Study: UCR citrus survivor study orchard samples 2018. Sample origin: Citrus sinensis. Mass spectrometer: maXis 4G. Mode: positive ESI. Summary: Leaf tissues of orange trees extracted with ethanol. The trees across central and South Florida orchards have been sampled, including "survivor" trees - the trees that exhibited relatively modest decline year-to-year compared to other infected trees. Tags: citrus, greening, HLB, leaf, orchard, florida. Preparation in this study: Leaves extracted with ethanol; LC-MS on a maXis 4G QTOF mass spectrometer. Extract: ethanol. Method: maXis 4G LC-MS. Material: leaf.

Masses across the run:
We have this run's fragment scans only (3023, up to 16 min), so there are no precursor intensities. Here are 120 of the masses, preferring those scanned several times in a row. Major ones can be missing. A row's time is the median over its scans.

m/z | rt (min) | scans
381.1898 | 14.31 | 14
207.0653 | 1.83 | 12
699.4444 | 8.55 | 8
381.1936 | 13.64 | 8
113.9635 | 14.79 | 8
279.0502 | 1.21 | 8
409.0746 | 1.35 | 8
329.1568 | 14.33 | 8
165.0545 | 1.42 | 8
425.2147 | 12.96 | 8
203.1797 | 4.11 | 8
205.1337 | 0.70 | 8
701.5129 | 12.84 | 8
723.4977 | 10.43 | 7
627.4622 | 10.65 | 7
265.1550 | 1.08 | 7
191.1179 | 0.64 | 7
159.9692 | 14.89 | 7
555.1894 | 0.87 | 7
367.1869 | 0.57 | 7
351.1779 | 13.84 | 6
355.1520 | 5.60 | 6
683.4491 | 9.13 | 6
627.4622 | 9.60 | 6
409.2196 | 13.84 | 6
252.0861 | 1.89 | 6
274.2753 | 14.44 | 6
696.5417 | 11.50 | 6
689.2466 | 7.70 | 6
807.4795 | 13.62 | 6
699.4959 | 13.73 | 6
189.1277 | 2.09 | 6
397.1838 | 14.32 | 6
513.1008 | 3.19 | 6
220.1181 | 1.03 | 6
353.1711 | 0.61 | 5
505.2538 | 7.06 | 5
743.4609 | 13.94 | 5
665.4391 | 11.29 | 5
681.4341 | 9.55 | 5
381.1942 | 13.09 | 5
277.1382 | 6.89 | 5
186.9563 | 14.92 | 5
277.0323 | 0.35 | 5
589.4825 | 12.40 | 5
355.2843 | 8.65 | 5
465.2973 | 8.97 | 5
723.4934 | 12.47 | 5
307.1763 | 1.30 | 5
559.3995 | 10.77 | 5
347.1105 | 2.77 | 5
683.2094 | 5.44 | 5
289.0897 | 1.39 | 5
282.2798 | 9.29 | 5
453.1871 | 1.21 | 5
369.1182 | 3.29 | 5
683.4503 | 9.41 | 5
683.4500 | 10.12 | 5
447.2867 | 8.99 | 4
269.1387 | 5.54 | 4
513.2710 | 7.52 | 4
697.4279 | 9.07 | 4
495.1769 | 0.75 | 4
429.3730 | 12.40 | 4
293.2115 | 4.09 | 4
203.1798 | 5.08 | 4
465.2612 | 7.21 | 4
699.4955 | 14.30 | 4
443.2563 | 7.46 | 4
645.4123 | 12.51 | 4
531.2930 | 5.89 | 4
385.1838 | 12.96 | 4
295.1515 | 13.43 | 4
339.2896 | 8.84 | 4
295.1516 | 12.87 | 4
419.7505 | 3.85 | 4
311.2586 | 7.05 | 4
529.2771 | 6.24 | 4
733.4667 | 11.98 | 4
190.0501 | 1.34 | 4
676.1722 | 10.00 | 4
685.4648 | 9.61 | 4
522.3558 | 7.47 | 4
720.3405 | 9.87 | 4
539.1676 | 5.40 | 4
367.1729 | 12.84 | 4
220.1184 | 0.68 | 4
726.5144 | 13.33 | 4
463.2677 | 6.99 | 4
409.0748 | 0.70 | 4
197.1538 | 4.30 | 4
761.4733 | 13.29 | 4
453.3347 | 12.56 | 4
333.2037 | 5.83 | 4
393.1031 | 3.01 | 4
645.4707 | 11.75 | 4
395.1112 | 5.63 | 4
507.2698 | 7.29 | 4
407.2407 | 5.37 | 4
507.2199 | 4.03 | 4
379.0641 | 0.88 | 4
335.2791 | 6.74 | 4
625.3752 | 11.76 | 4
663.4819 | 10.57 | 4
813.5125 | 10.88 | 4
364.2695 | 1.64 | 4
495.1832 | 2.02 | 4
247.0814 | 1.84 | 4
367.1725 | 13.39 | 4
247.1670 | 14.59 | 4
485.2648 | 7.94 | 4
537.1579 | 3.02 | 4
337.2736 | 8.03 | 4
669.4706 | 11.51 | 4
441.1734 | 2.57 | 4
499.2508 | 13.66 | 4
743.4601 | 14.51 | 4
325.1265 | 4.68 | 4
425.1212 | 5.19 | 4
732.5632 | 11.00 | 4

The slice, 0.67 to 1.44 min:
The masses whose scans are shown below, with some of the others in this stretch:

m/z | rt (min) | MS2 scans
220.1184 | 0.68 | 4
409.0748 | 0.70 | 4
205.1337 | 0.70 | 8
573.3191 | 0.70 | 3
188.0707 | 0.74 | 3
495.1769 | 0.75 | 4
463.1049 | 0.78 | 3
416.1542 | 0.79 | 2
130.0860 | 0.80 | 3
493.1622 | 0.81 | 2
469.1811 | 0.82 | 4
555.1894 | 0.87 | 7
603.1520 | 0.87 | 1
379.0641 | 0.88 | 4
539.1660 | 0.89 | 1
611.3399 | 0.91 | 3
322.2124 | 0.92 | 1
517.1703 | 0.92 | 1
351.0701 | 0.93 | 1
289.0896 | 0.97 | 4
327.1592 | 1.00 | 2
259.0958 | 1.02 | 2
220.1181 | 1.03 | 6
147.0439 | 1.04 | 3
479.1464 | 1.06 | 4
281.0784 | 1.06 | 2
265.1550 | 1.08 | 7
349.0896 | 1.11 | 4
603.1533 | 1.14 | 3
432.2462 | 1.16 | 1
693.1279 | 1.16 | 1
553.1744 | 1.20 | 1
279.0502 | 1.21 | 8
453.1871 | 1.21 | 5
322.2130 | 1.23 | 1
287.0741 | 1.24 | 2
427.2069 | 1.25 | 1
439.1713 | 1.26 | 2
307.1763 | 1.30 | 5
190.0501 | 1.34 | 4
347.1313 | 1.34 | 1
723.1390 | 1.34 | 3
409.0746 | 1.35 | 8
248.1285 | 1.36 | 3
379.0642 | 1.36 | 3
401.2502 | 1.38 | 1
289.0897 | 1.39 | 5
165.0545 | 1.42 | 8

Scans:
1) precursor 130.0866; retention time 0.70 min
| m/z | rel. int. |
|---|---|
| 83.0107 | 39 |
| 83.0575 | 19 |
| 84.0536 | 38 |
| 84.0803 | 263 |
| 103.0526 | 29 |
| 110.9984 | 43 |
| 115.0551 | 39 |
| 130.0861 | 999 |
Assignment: Likely formula C6H11NO2 ([M+H]+, ion C6H12NO2+).
Peak formulas, by exact mass:
- m/z 84.0803 C5H10N+
- m/z 130.0861 precursor

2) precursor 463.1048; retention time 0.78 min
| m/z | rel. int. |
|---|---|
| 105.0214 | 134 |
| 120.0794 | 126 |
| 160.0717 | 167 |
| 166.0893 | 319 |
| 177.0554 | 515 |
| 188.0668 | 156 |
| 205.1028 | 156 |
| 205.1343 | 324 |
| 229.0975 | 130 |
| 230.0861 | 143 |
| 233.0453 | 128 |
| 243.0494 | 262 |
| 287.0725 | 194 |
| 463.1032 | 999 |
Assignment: Precursor loses C6H8O6 to 287.0725.

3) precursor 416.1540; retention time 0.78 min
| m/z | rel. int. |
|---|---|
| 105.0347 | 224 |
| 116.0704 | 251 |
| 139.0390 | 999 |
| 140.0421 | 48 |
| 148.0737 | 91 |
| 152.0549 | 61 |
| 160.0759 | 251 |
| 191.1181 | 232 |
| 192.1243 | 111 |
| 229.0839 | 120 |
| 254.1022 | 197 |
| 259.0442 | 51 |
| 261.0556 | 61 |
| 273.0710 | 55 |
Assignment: By mass alone: 139.0390 C7H7O3+, 116.0704 C5H10NO2+.

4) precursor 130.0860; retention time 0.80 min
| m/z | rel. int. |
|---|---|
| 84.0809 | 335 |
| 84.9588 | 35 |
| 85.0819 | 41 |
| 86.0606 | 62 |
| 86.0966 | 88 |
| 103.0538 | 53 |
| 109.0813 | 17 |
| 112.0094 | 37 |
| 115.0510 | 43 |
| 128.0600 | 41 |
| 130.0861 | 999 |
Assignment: Likely formula C6H11NO2 ([M+H]+, ion C6H12NO2+). A better scan would help confirm this.
Peak formulas, by exact mass:
- m/z 84.0809 C5H10N+
- m/z 86.0606 C4H8NO+
- m/z 86.0966 C5H12N+
- m/z 130.0861 precursor
Possible structures for C6H11NO2 [M+H]+ (probability):
- cycloleucine, NC1(C(=O)O)CCCC1 0.47
- other 0.53

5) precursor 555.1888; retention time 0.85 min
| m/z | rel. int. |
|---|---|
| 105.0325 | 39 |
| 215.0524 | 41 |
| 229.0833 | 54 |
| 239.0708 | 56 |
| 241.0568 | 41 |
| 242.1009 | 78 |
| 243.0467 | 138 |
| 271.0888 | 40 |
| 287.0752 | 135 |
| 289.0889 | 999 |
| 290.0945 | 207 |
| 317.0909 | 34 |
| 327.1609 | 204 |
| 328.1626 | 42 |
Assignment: Ion formula probably C20H36NaO16+. A better scan would help confirm this.
Peak formulas, by exact mass:
- m/z 215.0524 C7H12NaO6+
- m/z 239.0708 C15H11O3+
- m/z 243.0467 C8H12NaO7+
- m/z 287.0752 C12H15O8+
- m/z 289.0889 C10H18NaO8+

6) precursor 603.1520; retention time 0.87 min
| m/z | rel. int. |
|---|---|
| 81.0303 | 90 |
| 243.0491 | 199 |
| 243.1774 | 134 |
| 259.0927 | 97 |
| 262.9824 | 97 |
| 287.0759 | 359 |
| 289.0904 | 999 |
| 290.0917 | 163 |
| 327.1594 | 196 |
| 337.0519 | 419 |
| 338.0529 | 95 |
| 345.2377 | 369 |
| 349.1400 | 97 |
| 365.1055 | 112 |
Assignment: Ion formula probably C23H32NaO17+.
Peak formulas, by exact mass:
- m/z 81.0303 C3H6NaO+
- m/z 243.0491 C10H11O7+
- m/z 287.0759 C12H15O8+
- m/z 289.0904 C10H18NaO8+
- m/z 327.1594 C20H23O4+
- m/z 337.0519 C13H14NaO9+
- m/z 365.1055 C12H22NaO11+

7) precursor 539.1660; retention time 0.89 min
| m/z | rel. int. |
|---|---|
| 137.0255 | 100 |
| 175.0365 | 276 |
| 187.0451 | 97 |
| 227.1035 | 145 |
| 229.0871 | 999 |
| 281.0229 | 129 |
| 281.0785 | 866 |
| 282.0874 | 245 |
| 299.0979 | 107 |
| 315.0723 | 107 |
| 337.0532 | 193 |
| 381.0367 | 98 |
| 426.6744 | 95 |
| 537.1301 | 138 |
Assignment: Composition C30H28NaO8+; not identified further. A better scan would help confirm this.
Peak formulas, by exact mass:
- m/z 175.0365 C8H8NaO3+
- m/z 187.0451 C4H11O8+
- m/z 227.1035 C13H16NaO2+
- m/z 281.0785 C15H14NaO4+
- m/z 282.0874 C17H14O4+•

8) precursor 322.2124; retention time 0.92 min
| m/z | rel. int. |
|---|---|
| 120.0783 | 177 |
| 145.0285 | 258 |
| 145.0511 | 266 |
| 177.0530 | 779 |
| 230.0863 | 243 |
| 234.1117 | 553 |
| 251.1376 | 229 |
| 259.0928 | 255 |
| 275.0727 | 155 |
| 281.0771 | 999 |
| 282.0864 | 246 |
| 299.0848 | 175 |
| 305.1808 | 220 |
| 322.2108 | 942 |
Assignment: Ion formula probably C17H28N3O3+.

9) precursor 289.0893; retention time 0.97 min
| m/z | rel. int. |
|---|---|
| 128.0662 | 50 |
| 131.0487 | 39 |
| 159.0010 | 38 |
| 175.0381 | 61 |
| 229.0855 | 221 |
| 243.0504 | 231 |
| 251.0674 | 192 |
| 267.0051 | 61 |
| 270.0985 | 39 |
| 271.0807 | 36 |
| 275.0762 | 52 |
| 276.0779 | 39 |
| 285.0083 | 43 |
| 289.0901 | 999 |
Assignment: No confident match or formula.

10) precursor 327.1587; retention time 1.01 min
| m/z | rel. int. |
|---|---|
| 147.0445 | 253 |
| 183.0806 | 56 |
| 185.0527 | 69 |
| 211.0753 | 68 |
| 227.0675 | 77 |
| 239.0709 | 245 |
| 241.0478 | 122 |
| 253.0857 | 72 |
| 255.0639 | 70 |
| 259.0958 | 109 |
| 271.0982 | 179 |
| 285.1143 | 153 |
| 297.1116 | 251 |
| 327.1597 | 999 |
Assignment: Likely formula C20H22O4 ([M+H]+, ion C20H23O4+).
Peak formulas, by exact mass:
- m/z 147.0445 C9H7O2+
- m/z 183.0806 C13H11O+
- m/z 211.0753 C14H11O2+
- m/z 239.0709 C15H11O3+
- m/z 253.0857 C16H13O3+
- m/z 259.0958 C15H15O4+
- m/z 297.1116 C18H17O4+
- m/z 327.1597 precursor
Possible structures for C20H22O4 [M+H]+ (probability):
- C=CC(C)(C)c1c(OC)c2c(c3ccc(=O)oc13)OC(C)(C)C=C2 0.05
- Dentatin, C=CC(C)(C)c1c2c(c(OC)c3ccc(=O)oc13)C=CC(C)(C)O2 0.05
- other 0.90

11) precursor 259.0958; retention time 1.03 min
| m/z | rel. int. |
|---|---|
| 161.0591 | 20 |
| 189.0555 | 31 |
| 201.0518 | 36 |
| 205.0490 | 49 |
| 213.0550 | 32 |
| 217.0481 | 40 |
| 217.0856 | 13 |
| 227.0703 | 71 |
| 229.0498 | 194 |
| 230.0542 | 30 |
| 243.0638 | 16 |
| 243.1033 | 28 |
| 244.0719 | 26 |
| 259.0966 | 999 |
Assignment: Likely formula C15H14O4 ([M+H]+, ion C15H15O4+).
Peak formulas, by exact mass:
- m/z 161.0591 C10H9O2+
- m/z 189.0555 C11H9O3+
- m/z 205.0490 C11H9O4+
- m/z 213.0550 C13H9O3+
- m/z 217.0856 C13H13O3+
- m/z 227.0703 C14H11O3+
- m/z 229.0498 C13H9O4+
- m/z 244.0719 C14H12O4+•
- m/z 259.0966 precursor
Possible structures for C15H14O4 [M+H]+ (probability):
- Xanthoxyletin, COc1c2c(cc3oc(=O)ccc13)OC(C)(C)C=C2 0.24
- 5-Methoxyseselin, COc1cc2c(c3oc(=O)ccc13)C=CC(C)(C)O2 0.07
- other 0.69

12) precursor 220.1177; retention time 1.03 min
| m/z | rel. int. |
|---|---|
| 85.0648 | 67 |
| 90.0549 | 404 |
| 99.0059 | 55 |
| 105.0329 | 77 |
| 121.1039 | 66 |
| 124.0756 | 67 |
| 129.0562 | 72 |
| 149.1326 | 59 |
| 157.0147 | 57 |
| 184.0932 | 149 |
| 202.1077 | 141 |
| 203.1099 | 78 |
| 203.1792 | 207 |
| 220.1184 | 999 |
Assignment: Tentatively pantothenic acid, CC(C)(CO)C(O)C(=O)NCCC(=O)O (C9H17NO5, [M+H]+).

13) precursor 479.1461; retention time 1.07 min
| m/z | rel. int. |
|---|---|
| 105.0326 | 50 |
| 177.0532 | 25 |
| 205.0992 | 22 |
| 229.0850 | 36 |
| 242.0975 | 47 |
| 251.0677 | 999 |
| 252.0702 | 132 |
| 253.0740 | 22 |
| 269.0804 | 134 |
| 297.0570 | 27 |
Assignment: Composition C28H24NaO6+; not identified further.
Peak formulas, by exact mass:
- m/z 105.0326 C7H5O+
- m/z 251.0677 C14H12NaO3+
- m/z 269.0804 C16H13O4+

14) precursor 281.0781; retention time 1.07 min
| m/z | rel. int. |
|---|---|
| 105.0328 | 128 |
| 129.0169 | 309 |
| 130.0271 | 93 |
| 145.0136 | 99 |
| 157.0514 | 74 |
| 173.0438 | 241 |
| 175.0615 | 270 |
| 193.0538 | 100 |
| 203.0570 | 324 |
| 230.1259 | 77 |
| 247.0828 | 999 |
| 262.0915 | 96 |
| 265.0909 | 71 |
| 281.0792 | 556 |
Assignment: Ion formula probably C15H14NaO4+. A better scan would help confirm this. Some main peaks are unassigned, so the spectrum may be mixed.

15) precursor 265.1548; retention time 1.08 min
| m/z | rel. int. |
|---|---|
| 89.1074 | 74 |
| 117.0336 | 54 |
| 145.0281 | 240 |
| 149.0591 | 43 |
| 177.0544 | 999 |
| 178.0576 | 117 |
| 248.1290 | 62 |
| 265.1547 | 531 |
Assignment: [M+H]+, C14H20N2O3, c1(C=CC(=O)NCCCCN)ccc(O)c(OC)c1, Feruloylputrescine [level 2] No standard was run, so an isomer is possible.
Peak formulas, by exact mass:
- m/z 89.1074 C4H13N2+ (*NCCCCN)
- m/z 117.0336 C8H5O+
- m/z 145.0281 C9H5O2+
- m/z 149.0591 C9H9O2+ (*C=Cc1ccc(O)c(OC)c1)
- m/z 177.0544 C10H9O3+ feruloyl acylium
- m/z 248.1290 C14H18NO3+
- m/z 265.1547 precursor

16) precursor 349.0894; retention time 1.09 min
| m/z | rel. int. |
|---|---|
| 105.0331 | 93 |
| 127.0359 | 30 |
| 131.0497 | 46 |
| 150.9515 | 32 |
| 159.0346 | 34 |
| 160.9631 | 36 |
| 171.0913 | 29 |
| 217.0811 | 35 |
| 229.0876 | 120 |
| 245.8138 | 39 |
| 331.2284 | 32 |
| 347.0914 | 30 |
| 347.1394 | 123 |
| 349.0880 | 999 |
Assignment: By mass alone: 171.0913 C11H11N2+.

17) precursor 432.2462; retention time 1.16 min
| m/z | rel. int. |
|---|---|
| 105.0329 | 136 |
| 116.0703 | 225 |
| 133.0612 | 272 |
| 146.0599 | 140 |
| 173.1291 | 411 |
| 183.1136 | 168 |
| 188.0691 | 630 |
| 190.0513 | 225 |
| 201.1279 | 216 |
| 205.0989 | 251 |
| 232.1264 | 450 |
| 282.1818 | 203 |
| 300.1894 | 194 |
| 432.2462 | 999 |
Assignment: Ion formula probably C18H34N5O7+. The call may need more than this one scan.
Peak formulas, by exact mass:
- m/z 105.0329 C7H5O+
- m/z 116.0703 C5H10NO2+
- m/z 133.0612 C4H9N2O3+
- m/z 146.0599 C9H8NO+
- m/z 173.1291 C8H17N2O2+
- m/z 183.1136 C9H15N2O2+
- m/z 188.0691 C9H8N4O+•
- m/z 201.1279 C14H17O+
- m/z 282.1818 C14H24N3O3+
- m/z 432.2462 precursor

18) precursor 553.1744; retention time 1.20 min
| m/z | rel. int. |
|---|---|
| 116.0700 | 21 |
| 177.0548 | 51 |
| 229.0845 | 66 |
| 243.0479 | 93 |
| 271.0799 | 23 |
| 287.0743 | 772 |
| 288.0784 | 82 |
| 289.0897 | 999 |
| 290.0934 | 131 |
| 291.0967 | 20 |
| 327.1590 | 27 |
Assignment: Ion formula probably C20H34NaO16+.
Peak formulas, by exact mass:
- m/z 177.0548 C10H9O3+
- m/z 243.0479 C8H12NaO7+
- m/z 287.0743 C10H16NaO8+
- m/z 289.0897 C10H18NaO8+

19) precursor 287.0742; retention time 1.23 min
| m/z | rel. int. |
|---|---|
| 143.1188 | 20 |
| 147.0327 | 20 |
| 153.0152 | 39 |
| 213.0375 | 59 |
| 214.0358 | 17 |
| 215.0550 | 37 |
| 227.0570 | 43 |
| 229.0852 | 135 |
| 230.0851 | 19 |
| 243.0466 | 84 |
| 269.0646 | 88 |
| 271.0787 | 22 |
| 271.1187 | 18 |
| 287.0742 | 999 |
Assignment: Ion formula probably C10H16NaO8+.

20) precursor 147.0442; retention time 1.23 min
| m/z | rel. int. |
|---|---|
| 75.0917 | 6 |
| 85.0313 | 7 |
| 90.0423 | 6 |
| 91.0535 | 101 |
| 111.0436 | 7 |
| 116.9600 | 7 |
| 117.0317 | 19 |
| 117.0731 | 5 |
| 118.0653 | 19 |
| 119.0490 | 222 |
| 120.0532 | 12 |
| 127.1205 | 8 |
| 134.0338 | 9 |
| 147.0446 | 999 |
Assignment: Composition C9H7O2+; not identified further. A better scan would help confirm this.
Peak formulas, by exact mass:
- m/z 91.0535 C7H7+
- m/z 119.0490 C8H7O+
- m/z 147.0446 precursor

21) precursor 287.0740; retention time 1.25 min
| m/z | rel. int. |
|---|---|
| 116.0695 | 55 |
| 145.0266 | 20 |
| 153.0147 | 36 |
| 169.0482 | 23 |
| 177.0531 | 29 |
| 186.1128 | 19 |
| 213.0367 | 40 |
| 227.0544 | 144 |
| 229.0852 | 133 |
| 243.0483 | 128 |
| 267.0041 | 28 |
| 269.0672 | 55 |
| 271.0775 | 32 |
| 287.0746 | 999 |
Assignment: Ion formula probably C10H16NaO8+.

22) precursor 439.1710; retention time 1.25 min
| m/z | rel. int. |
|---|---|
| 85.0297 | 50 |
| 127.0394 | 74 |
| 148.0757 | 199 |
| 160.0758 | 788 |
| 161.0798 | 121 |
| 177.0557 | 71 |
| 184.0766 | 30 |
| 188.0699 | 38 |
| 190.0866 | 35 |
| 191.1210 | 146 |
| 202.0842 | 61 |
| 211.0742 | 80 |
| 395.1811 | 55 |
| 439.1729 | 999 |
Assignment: Likely formula C20H26N2O9 ([M+H]+, ion C20H27N2O9+).
Peak formulas, by exact mass:
- m/z 127.0394 C6H7O3+
- m/z 148.0757 C9H10NO+
- m/z 160.0758 C10H10NO+
- m/z 188.0699 C11H10NO2+
- m/z 190.0866 C11H12NO2+
- m/z 395.1811 C19H27N2O7+
- m/z 439.1729 precursor
Possible structures for C20H26N2O9 [M+H]+ (probability):
- CNCCc1c[nH]c2ccc(OC3OC(COC(=O)CC(=O)O)C(O)C(O)C3O)cc12 (in silico) 0.18
- other 0.82

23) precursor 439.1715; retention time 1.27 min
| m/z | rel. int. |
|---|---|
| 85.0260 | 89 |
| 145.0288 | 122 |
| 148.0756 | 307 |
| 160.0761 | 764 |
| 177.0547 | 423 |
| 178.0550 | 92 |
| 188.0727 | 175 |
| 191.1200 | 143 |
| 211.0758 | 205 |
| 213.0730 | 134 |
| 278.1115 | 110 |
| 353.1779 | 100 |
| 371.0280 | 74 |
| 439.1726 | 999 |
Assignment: Likely formula C20H26N2O9 ([M+H]+, ion C20H27N2O9+). A better scan would help confirm this.
Peak formulas, by exact mass:
- m/z 145.0288 C9H5O2+
- m/z 148.0756 C9H10NO+
- m/z 160.0761 C10H10NO+
- m/z 177.0547 C10H9O3+
- m/z 211.0758 C14H11O2+
- m/z 439.1726 precursor
Possible structures for C20H26N2O9 [M+H]+ (probability):
- CNCCc1c[nH]c2ccc(OC3OC(COC(=O)CC(=O)O)C(O)C(O)C3O)cc12 (in silico) 0.10
- other 0.90

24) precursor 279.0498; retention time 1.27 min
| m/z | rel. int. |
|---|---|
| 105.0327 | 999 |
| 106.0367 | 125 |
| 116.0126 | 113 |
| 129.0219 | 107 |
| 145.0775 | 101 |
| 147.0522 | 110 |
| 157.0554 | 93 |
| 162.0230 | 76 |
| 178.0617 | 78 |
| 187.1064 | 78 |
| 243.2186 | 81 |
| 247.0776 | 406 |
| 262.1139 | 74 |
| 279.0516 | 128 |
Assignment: Ion formula probably C13H11O7+.
Peak formulas, by exact mass:
- m/z 105.0327 C7H5O+
- m/z 279.0516 precursor

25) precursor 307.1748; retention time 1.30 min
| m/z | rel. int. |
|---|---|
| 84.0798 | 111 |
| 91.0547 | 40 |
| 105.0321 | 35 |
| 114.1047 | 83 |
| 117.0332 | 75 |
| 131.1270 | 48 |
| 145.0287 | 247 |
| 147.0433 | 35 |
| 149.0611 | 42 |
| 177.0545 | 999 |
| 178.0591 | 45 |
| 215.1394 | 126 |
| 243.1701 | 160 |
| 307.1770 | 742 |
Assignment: [M+H]+ of C15H22N4O3, probably Feruloyl agmatine, COc1cc(C=CC(=O)NCCCCNC(=N)N)ccc1O.
Peak formulas, by exact mass:
- m/z 84.0798 C5H10N+
- m/z 117.0332 C8H5O+
- m/z 145.0287 C9H5O2+
- m/z 177.0545 C10H9O3+ feruloyl acylium
- m/z 215.1394 C10H19N2O3+
- m/z 307.1770 precursor
Possible structures for C15H22N4O3 [M+H]+ (probability):
- Feruloyl agmatine, COc1cc(C=CC(=O)NCCCCNC(=N)N)ccc1O 0.74
- other 0.26

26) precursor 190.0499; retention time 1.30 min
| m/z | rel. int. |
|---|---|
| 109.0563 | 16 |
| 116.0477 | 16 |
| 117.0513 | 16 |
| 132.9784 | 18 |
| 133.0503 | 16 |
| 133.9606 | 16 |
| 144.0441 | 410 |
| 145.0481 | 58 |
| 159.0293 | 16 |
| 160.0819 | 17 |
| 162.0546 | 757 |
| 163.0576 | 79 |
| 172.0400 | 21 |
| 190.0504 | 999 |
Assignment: Tentatively Kynurenic acid, O=C(O)c1cc(=O)c2ccccc2[nH]1 (C10H7NO3, [M+H]+). A better scan would help confirm this.
Peak formulas, by exact mass:
- m/z 144.0441 C9H6NO+
- m/z 162.0546 C9H8NO2+
- m/z 190.0504 precursor
Possible structures for C10H7NO3 [M+H]+ (probability):
- Kynurenic acid, O=C(O)c1cc(=O)c2ccccc2[nH]1 0.54
- 8-hydroxy-2-quinolinecarboxylic acid, O=C(O)c1ccc2cccc(O)c2n1 0.10
- other 0.36

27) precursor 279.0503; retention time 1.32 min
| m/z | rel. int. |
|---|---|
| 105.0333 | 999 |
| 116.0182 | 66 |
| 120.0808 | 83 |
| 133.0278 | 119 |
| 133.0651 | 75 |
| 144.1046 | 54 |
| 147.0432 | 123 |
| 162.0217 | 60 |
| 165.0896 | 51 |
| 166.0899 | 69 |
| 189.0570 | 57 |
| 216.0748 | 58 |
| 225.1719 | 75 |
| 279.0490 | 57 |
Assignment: Ion formula probably C13H11O7+.
Peak formulas, by exact mass:
- m/z 105.0333 C7H5O+
- m/z 133.0278 C8H5O2+
- m/z 133.0651 C9H9O+
- m/z 147.0432 C9H7O2+
- m/z 279.0490 precursor

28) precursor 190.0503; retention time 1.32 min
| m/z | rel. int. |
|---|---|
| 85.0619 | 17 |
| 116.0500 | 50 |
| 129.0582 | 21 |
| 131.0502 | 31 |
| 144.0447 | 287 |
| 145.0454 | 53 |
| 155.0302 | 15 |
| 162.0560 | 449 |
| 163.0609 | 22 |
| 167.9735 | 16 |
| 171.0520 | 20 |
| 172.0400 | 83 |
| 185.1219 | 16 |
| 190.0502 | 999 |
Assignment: Composition C10H8NO3+; not identified further. A better scan would help confirm this.

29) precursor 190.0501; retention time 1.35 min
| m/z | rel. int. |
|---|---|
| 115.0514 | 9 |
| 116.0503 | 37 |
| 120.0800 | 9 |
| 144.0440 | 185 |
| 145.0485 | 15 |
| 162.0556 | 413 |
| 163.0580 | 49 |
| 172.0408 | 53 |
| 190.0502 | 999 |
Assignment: Tentatively Kynurenic acid, O=C(O)c1cc(=O)c2ccccc2[nH]1 (C10H7NO3, [M+H]+). A better scan would help confirm this.
Peak formulas, by exact mass:
- m/z 116.0503 C8H6N+
- m/z 144.0440 C9H6NO+
- m/z 162.0556 C9H8NO2+
- m/z 190.0502 precursor
Possible structures for C10H7NO3 [M+H]+ (probability):
- Kynurenic acid, O=C(O)c1cc(=O)c2ccccc2[nH]1 0.54
- 8-hydroxy-2-quinolinecarboxylic acid, O=C(O)c1ccc2cccc(O)c2n1 0.10
- other 0.36

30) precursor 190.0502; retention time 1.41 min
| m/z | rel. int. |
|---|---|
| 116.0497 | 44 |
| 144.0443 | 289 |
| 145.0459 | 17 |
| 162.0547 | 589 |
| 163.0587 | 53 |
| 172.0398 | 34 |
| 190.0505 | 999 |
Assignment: [M+H]+ of C10H7NO3, probably Kynurenic acid, O=C(O)c1cc(=O)c2ccccc2[nH]1.
Peak formulas, by exact mass:
- m/z 116.0497 C8H6N+
- m/z 144.0443 C9H6NO+
- m/z 162.0547 C9H8NO2+
- m/z 172.0398 C10H6NO2+
- m/z 190.0505 precursor
Possible structures for C10H7NO3 [M+H]+ (probability):
- Kynurenic acid, O=C(O)c1cc(=O)c2ccccc2[nH]1 0.79
- 8-hydroxy-2-quinolinecarboxylic acid, O=C(O)c1ccc2cccc(O)c2n1 0.05
- other 0.16

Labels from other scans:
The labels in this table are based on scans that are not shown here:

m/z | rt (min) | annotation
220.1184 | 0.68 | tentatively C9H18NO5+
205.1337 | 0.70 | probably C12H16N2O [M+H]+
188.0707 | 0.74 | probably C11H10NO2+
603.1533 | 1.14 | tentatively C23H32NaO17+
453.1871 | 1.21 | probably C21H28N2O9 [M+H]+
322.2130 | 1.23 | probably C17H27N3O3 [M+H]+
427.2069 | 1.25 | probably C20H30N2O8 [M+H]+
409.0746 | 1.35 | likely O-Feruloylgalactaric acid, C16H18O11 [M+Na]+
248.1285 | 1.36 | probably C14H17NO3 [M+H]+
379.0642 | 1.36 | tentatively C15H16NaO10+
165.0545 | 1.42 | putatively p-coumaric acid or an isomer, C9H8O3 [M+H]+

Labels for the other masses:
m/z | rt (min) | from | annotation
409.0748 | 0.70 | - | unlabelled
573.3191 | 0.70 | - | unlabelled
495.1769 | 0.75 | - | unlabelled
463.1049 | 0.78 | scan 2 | unlabelled
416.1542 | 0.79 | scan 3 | unlabelled
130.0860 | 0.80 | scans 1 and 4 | probably C6H11NO2 [M+H]+
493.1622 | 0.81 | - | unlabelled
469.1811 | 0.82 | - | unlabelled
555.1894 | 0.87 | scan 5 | tentatively C20H36NaO16+
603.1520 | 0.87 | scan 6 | tentatively C23H32NaO17+
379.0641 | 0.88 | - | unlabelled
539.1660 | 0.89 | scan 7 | probably C30H28NaO8+
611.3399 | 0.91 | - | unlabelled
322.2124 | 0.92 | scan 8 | tentatively C17H28N3O3+
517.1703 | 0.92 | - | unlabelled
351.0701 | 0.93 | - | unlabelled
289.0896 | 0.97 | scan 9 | unlabelled
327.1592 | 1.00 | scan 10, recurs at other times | probably C20H22O4 [M+H]+ (perhaps background, or a peak's tail)
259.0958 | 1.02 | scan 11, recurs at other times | probably C15H14O4 [M+H]+ (perhaps background, or a peak's tail)
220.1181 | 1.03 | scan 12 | tentatively pantothenic acid, C9H17NO5 [M+H]+
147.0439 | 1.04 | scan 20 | probably C9H7O2+
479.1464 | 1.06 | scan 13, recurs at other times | C28H24NaO6+ (perhaps background, or a peak's tail)
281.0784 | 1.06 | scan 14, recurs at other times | tentatively C15H14NaO4+ (the spectrum may be mixed) (perhaps background, or a peak's tail)
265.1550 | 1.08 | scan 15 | putatively Feruloylputrescine, C14H20N2O3 [M+H]+
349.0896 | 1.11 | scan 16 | unlabelled
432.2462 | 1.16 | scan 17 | tentatively C18H34N5O7+
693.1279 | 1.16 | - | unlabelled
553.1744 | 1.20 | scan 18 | tentatively C20H34NaO16+
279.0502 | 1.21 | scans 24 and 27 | tentatively C13H11O7+
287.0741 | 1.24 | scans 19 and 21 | tentatively C10H16NaO8+
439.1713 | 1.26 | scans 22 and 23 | probably C20H26N2O9 [M+H]+
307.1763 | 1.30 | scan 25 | likely Feruloyl agmatine, C15H22N4O3 [M+H]+
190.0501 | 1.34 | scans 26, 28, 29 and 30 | likely Kynurenic acid, C10H7NO3 [M+H]+
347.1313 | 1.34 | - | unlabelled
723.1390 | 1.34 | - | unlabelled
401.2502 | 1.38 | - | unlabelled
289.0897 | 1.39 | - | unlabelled